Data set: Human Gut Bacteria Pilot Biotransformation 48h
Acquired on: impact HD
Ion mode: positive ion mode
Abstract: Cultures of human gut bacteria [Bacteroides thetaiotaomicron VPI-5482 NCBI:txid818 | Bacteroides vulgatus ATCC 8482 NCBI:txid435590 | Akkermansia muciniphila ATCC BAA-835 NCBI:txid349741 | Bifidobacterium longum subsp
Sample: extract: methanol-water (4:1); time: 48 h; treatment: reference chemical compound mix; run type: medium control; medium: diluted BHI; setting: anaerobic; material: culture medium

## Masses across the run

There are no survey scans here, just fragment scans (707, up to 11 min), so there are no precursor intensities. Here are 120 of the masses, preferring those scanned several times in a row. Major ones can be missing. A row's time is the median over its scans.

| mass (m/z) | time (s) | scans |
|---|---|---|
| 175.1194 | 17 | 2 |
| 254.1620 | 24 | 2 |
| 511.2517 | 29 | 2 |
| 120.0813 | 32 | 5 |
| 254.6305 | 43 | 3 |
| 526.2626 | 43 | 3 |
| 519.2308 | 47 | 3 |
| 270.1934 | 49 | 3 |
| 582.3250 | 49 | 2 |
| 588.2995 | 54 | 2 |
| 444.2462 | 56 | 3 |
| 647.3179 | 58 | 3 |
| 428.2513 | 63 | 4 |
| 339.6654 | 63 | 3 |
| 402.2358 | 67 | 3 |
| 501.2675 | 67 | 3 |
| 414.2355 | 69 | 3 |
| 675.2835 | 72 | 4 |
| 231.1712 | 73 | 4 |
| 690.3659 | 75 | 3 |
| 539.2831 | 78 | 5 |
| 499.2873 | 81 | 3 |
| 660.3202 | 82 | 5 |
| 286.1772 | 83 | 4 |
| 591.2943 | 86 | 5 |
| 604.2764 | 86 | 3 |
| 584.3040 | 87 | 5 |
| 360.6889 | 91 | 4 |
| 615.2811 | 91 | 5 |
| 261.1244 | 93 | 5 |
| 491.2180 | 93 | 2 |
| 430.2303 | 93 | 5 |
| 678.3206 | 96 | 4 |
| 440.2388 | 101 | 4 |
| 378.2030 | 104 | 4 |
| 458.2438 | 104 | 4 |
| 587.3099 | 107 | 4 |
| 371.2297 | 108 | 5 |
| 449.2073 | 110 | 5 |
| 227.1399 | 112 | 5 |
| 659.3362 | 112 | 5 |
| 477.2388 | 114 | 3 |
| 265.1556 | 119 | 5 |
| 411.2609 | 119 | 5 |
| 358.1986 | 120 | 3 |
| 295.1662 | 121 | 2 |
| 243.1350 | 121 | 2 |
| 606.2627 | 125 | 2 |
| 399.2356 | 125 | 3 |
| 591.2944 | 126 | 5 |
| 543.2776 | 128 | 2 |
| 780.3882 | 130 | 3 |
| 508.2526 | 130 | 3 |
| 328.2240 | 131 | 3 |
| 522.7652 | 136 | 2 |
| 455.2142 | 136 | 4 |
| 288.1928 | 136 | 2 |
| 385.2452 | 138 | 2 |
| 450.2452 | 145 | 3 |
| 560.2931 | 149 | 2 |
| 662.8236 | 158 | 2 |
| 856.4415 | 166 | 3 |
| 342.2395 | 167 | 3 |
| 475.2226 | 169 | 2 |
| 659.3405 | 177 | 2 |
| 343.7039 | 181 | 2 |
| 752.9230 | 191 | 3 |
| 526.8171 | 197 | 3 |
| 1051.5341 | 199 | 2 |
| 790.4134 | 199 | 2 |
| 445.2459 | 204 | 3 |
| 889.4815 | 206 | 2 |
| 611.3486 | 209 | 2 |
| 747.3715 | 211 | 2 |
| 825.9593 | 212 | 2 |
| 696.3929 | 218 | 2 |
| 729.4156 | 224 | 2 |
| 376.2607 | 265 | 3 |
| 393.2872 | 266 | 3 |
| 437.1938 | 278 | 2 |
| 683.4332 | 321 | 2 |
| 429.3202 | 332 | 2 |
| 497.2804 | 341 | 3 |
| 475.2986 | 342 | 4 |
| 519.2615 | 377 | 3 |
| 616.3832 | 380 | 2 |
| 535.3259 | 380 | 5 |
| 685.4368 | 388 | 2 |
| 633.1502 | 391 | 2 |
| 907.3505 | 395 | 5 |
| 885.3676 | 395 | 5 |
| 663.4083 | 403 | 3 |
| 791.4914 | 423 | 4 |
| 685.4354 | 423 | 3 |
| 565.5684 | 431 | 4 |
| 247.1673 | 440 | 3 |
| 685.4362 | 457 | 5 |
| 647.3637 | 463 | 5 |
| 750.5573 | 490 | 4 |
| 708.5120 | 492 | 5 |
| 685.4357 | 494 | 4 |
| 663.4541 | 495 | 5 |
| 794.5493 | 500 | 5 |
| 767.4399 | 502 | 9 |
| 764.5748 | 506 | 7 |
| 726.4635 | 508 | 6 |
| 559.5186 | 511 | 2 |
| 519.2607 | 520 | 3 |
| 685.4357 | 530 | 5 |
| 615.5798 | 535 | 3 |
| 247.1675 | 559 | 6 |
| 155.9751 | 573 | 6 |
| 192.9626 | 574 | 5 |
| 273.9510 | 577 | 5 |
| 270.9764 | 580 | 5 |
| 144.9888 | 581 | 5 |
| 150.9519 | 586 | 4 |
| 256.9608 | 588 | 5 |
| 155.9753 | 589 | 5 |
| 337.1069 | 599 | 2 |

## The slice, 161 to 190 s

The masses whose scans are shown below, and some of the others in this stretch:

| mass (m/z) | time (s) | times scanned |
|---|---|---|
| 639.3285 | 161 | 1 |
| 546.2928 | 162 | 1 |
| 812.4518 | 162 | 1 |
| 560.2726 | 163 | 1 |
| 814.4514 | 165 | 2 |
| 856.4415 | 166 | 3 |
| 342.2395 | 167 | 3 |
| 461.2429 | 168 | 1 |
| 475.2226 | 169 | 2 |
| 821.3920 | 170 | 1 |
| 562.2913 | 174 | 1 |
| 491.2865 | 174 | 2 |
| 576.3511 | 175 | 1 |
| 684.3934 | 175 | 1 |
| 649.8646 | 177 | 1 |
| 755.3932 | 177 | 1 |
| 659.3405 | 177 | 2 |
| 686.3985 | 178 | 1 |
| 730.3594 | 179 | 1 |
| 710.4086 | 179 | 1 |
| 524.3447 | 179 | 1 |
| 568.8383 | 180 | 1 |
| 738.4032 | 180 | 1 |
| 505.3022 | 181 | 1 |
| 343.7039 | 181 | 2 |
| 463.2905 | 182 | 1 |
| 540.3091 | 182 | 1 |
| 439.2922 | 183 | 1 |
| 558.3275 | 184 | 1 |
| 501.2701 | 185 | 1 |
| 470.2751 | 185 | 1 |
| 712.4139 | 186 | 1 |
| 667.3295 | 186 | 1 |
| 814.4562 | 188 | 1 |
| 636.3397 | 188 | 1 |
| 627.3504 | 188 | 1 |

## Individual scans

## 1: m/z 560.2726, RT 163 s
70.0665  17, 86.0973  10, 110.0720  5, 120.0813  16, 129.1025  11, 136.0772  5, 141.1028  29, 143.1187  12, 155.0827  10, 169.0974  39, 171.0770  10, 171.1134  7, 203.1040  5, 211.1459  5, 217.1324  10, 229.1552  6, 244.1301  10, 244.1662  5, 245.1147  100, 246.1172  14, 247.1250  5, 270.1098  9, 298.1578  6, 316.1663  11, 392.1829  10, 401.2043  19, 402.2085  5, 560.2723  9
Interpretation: Peaks explained: 401.2043 C17H29N4O7+, 245.1147 C10H17N2O5+, 169.0974 C8H13N2O2+, 141.1028 C7H13N2O+. [M+H]+ of C27H37N5O8; probably CC(N)C(=O)N1CCCC1C(=O)NC(Cc1ccccc1)C(=O)N1CCCC1C(=O)NC(CCC(=O)O)C(=O)O or a near isomer. (p = 0.71) Likely class: Polypeptides.

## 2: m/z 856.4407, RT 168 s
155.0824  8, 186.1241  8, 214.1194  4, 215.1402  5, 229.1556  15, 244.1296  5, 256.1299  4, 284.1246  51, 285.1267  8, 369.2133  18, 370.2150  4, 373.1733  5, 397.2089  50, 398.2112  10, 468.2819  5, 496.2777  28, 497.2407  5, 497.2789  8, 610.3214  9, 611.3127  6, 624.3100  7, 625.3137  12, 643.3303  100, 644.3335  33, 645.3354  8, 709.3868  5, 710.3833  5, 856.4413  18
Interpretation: Assigned ions: 624.3100 C25H46N5O13+, 369.2133 C16H33O9+, 244.1296 C10H18N3O4+, 229.1556 C11H21N2O3+, 186.1241 C8H16N3O2+, 155.0824 C7H11N2O2+. Ion C37H62N9O14+, likely [M+H]+ of C37H61N9O14; structure open. (p = 0.83).
Chance of each structure for C37H61N9O14 [M+H]+:
CCC(C)C(NC(=O)C(CCC(=O)O)NC(=O)CNC(=O)C1CCCN1C(=O)C(NC(=O)C(N)CC(N)=O)C(C)C)C(=O)NC(C(=O)NC(CCC(=O)O)C(=O)O)C(C)C (in silico) 7%
CC(C)CC(NC(=O)C(CCC(=O)O)NC(=O)CNC(=O)C1CCCN1C(=O)C(NC(=O)C(N)CC(N)=O)C(C)C)C(=O)NC(C(=O)NC(CCC(=O)O)C(=O)O)C(C)C (in silico) 4%
something else 89%

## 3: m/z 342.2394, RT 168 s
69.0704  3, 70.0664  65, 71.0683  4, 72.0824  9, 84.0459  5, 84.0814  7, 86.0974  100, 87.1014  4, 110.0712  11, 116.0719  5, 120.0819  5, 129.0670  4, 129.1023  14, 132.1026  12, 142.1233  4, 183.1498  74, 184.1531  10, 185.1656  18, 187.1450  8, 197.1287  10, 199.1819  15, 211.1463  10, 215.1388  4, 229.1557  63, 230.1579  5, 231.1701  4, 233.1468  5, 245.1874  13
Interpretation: [M+H]+ of C17H31N3O4; probably diprotin A, CCC(C)C(N)C(=O)N1CCCC1C(=O)NC(C(=O)O)C(C)CC or a near isomer. This scan alone may not settle the call. (p = 0.82)

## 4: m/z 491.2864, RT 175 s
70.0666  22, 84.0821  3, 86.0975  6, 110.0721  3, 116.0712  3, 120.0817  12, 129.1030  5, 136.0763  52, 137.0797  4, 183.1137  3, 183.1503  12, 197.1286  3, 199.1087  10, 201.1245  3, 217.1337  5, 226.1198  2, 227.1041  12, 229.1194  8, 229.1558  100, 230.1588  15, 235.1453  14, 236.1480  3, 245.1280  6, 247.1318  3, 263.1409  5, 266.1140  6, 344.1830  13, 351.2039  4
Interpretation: Fragment formulas: 235.1453 C13H19N2O2+, 229.1558 C11H21N2O3+, 136.0763 C8H10NO+. Ion C25H39N4O6+, likely [M+H]+ of C25H38N4O6; structure open. (p = 0.80).
Chance of each structure for C25H38N4O6 [M+H]+:
tyrosyl-l-valyl-l-prolyl-l-leucine, CC(C)CC(NC(=O)C1CCCN1C(=O)C(NC(=O)C(N)Cc1ccc(O)cc1)C(C)C)C(=O)O 10%
something else 90%

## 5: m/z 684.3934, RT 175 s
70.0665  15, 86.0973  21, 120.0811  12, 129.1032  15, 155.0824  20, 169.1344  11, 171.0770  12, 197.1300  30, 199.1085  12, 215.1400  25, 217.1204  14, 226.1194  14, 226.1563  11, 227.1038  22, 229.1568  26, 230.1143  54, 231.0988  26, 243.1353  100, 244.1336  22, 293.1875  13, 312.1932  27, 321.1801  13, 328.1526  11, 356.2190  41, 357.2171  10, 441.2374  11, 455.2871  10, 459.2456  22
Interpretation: Ion C31H54N7O10+, likely [M+H]+ of C31H53N7O10; structure open. This scan alone may not settle the call. (p = 0.79)

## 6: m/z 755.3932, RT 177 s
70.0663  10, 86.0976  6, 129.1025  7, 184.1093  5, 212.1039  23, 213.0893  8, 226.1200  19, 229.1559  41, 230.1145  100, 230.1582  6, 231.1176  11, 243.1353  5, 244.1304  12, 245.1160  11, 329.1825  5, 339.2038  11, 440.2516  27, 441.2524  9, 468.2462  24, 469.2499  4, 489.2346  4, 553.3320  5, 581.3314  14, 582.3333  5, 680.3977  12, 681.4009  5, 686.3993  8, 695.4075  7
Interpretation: Best ion formula, uncertain: C33H55N8O12+. This scan alone may not settle the call. (p = 0.60)

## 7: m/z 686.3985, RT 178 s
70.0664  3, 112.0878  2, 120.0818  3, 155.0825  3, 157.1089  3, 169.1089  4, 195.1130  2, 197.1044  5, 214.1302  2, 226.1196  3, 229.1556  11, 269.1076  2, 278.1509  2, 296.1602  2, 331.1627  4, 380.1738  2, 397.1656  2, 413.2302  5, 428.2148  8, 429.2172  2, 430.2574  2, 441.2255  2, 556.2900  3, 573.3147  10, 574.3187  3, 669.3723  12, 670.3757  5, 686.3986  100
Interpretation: Precursor loses NH3 to 669.3723. Assigned ions: 669.3723 C33H49N8O7+, 573.3147 C27H41N8O6+, 229.1556 C11H21N2O3+, 197.1044 C8H13N4O2+. Tentatively CCC(C)C(NC(=O)C1CCCN1C(=O)C(Cc1ccccc1)NC(=O)C1CCCN1C(=O)CNC(=O)C(N)CCCNC(=N)N)C(=O)O or a related isomer (C33H51N9O7, [M+H]+). (p = 0.60) Likely class: Polypeptides.

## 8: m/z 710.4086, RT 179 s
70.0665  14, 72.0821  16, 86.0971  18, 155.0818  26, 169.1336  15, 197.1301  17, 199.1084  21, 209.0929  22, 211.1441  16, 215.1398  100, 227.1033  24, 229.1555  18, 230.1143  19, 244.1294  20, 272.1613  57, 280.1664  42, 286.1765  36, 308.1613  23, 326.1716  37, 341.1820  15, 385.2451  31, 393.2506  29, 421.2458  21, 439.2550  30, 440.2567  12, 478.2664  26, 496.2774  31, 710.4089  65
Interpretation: Assigned product ions: 272.1613 C12H22N3O4+, 215.1398 C10H19N2O3+. Tentatively CC(C)CC(NC(=O)C(NC(=O)C1CCCN1C(=O)C(N)CCC(=O)O)C(C)C)C(=O)NCC(=O)N1CCCC1C(=O)NC(C(=O)O)C(C)C or a related isomer (C33H55N7O10, [M+H]+). (p = 0.51).
Chance of each structure for C33H55N7O10 [M+H]+:
CC(C)CC(NC(=O)C(NC(=O)C1CCCN1C(=O)C(N)CCC(=O)O)C(C)C)C(=O)NCC(=O)N1CCCC1C(=O)NC(C(=O)O)C(C)C 35%
something else 65%

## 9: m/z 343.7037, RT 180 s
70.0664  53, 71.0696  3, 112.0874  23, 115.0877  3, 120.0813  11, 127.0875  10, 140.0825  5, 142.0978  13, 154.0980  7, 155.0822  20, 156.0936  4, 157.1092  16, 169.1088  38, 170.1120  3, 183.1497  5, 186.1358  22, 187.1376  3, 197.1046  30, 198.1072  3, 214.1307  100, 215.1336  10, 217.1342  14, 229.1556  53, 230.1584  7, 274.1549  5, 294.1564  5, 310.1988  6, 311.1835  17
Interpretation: Small ions: 142.0978 C6H12N3O+, 127.0875 C6H11N2O+, 120.0813 C8H10N+, 112.0874 C5H10N3+, 70.0664 C4H8N+.

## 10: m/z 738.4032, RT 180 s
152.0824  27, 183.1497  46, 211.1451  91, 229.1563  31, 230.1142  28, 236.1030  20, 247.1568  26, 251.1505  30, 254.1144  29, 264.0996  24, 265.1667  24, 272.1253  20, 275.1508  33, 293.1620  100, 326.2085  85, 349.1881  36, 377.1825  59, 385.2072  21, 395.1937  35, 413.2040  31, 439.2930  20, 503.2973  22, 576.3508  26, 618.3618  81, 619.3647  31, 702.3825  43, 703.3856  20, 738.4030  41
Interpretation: Precursor loses 2 H2O to 702.3825, C6H10O5 to 576.3508. Assigned ions: 326.2085 C16H28N3O4+, 211.1451 C11H19N2O2+. Ion C34H56N7O11+, likely [M+H]+ of C34H55N7O11; structure open. (p = 0.78)

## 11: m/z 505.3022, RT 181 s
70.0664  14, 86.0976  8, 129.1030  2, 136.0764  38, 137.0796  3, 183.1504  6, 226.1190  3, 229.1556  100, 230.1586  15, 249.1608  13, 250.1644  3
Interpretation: Fragments: 229.1556 C11H21N2O3+, 136.0764 C8H10NO+, 70.0664 C4H8N+. Tentatively CCC(C)C(NC(=O)C1CCCN1C(=O)C(NC(=O)C(N)Cc1ccc(O)cc1)C(C)CC)C(=O)O or a related isomer (C26H40N4O6, [M+H]+). (p = 0.53)

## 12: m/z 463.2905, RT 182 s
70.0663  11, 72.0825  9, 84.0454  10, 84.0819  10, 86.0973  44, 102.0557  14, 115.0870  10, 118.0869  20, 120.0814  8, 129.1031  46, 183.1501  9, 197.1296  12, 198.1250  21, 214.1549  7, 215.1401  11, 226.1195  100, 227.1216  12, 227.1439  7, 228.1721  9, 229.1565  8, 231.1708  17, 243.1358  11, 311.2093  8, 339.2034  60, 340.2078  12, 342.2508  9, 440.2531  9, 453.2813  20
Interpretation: Small ions: 118.0869 C5H12NO2+, 102.0557 C4H8NO2+, 86.0973 C5H12N+, 84.0454 C4H6NO+, 70.0663 C4H8N+.

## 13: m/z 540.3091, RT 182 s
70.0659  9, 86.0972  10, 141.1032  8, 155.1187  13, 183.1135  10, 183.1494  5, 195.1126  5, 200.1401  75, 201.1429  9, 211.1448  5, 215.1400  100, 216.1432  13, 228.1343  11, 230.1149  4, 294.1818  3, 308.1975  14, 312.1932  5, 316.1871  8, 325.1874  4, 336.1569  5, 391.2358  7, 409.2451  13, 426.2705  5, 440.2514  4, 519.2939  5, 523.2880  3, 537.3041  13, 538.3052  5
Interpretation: Small ions: 155.1187 C8H15N2O+, 141.1032 C7H13N2O+, 86.0972 C5H12N+, 70.0659 C4H8N+.

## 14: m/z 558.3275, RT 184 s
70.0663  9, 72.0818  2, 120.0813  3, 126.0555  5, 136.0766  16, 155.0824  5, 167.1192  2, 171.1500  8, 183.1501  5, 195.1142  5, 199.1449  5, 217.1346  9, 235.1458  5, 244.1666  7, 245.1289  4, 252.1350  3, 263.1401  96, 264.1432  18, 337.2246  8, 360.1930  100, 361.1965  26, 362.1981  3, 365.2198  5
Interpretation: Assigned product ions: 360.1930 C19H26N3O4+, 263.1401 C14H19N2O3+, 136.0766 C8H10NO+. [M+H]+ of C29H43N5O6; probably CC(C)C(N)C(=O)NC(C(=O)N1CCCC1C(=O)N1CCCC1C(=O)NC(Cc1ccccc1)C(=O)O)C(C)C or a near isomer. (p = 0.77)

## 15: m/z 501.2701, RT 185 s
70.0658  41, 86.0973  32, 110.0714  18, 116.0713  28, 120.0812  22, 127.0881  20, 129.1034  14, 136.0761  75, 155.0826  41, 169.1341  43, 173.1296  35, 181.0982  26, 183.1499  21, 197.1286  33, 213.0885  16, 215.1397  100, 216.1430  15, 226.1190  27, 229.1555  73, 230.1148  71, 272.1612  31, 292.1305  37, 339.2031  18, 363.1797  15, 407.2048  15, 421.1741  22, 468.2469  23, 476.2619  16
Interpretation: Ion C21H37N6O8+, likely [M+H]+ of C21H36N6O8; structure open. This scan alone may not settle the call. (p = 0.71)

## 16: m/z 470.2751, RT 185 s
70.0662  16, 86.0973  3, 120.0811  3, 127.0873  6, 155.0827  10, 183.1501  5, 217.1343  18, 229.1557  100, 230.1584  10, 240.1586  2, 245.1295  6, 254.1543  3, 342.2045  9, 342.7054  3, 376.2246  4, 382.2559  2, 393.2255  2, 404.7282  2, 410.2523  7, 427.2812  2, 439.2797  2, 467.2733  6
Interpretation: Small ions: 155.0827 C7H11N2O2+, 127.0873 C6H11N2O+, 70.0662 C4H8N+.

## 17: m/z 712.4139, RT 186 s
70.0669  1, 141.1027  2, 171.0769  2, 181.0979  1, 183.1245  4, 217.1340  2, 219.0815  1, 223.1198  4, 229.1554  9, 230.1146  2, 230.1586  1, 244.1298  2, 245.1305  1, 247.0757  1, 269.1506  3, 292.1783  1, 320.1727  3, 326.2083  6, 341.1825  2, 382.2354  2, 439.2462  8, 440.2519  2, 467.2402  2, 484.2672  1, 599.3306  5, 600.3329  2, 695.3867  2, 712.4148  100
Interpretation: Precursor loses NH3 to 695.3867. Assigned product ions: 599.3306 C29H43N8O6+, 326.2083 C16H28N3O4+, 229.1554 C11H21N2O3+, 183.1245 C8H15N4O+. Best ion formula, uncertain: C35H54N9O7+. (p = 0.64)

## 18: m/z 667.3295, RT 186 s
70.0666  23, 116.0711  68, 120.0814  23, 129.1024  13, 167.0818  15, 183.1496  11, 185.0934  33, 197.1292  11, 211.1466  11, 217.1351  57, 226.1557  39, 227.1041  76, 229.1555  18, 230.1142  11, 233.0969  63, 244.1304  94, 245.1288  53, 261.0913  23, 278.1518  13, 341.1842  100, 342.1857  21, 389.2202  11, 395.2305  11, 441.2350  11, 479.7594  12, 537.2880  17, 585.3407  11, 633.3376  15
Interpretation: Small ions: 120.0814 C8H10N+, 116.0711 C5H10NO2+.

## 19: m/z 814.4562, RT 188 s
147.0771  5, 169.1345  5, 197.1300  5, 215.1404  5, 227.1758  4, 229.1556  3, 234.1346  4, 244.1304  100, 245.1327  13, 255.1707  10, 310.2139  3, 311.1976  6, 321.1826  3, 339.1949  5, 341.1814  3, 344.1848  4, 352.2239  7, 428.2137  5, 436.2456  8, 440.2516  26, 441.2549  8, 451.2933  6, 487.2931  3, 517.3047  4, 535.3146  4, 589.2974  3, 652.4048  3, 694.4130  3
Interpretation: Ion C37H64N7O13+, likely [M+H]+ of C37H63N7O13; structure open. (p = 0.77)

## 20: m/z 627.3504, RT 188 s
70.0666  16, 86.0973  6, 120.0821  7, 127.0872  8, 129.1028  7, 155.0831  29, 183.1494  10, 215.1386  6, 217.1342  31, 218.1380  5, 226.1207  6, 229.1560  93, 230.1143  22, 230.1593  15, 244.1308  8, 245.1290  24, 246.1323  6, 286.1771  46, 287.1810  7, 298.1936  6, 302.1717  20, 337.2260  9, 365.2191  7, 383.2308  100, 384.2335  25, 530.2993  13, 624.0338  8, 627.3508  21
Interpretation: Assigned product ions: 383.2308 C18H31N4O5+, 286.1771 C13H24N3O4+, 229.1560 C11H21N2O3+. Tentatively Isoleucine, L-prolyl-phenylalanyl-prolylglycyl-prolyl-, CCC(C)C(NC(=O)C1CCCN1C(=O)CNC(=O)C1CCCN1C(=O)C(Cc1ccccc1)NC(=O)C1CCCN1)C(=O)O or a related isomer (C32H46N6O7, [M+H]+). (p = 0.69)

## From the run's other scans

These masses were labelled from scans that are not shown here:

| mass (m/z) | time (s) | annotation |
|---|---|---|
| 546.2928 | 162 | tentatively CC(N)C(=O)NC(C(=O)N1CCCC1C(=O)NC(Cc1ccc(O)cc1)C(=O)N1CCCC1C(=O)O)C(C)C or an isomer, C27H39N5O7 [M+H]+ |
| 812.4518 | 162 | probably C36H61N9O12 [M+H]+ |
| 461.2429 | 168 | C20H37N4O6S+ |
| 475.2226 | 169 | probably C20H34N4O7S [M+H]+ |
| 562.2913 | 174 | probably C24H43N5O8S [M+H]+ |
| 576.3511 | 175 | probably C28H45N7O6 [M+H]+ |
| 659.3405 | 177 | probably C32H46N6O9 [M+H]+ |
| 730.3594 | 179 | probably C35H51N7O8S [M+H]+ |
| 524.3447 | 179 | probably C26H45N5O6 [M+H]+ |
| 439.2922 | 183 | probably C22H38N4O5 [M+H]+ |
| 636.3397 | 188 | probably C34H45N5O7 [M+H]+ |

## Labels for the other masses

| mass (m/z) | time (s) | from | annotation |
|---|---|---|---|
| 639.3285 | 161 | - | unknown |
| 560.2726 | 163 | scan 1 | likely CC(N)C(=O)N1CCCC1C(=O)NC(Cc1ccccc1)C(=O)N1CCCC1C(=O)NC(CCC(=O)O)C(=O)O or an isomer, C27H37N5O8 [M+H]+ |
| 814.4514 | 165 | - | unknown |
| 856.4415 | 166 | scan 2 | probably C37H61N9O14 [M+H]+ |
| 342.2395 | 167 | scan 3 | likely diprotin A or an isomer, C17H31N3O4 [M+H]+ |
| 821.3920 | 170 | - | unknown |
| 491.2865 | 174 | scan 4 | probably C25H38N4O6 [M+H]+ |
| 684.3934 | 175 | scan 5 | probably C31H53N7O10 [M+H]+ |
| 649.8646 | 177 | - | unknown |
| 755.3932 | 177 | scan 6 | tentatively C33H55N8O12+ |
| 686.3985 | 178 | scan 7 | tentatively CCC(C)C(NC(=O)C1CCCN1C(=O)C(Cc1ccccc1)NC(=O)C1CCCN1C(=O)CNC(=O)C(N)CCCNC(=N)N)C(=O)O or an isomer, C33H51N9O7 [M+H]+ |
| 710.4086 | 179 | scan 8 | tentatively CC(C)CC(NC(=O)C(NC(=O)C1CCCN1C(=O)C(N)CCC(=O)O)C(C)C)C(=O)NCC(=O)N1CCCC1C(=O)NC(C(=O)O)C(C)C or an isomer, C33H55N7O10 [M+H]+ |
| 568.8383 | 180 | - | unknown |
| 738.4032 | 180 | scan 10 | probably C34H55N7O11 [M+H]+ |
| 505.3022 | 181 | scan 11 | tentatively CCC(C)C(NC(=O)C1CCCN1C(=O)C(NC(=O)C(N)Cc1ccc(O)cc1)C(C)CC)C(=O)O or an isomer, C26H40N4O6 [M+H]+ |
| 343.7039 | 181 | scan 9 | unknown |
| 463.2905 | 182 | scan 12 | unknown |
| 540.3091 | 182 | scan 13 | unknown |
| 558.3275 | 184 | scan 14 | likely CC(C)C(N)C(=O)NC(C(=O)N1CCCC1C(=O)N1CCCC1C(=O)NC(Cc1ccccc1)C(=O)O)C(C)C or an isomer, C29H43N5O6 [M+H]+ |
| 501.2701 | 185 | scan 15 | probably C21H36N6O8 [M+H]+ |
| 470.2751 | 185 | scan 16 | unknown |
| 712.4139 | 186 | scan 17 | tentatively C35H54N9O7+ |
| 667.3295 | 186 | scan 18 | unknown |
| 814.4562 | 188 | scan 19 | probably C37H63N7O13 [M+H]+ |
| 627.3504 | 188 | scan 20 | tentatively Isoleucine, L-prolyl-phenylalanyl-prolylglycyl-prolyl- or an isomer, C32H46N6O7 [M+H]+ |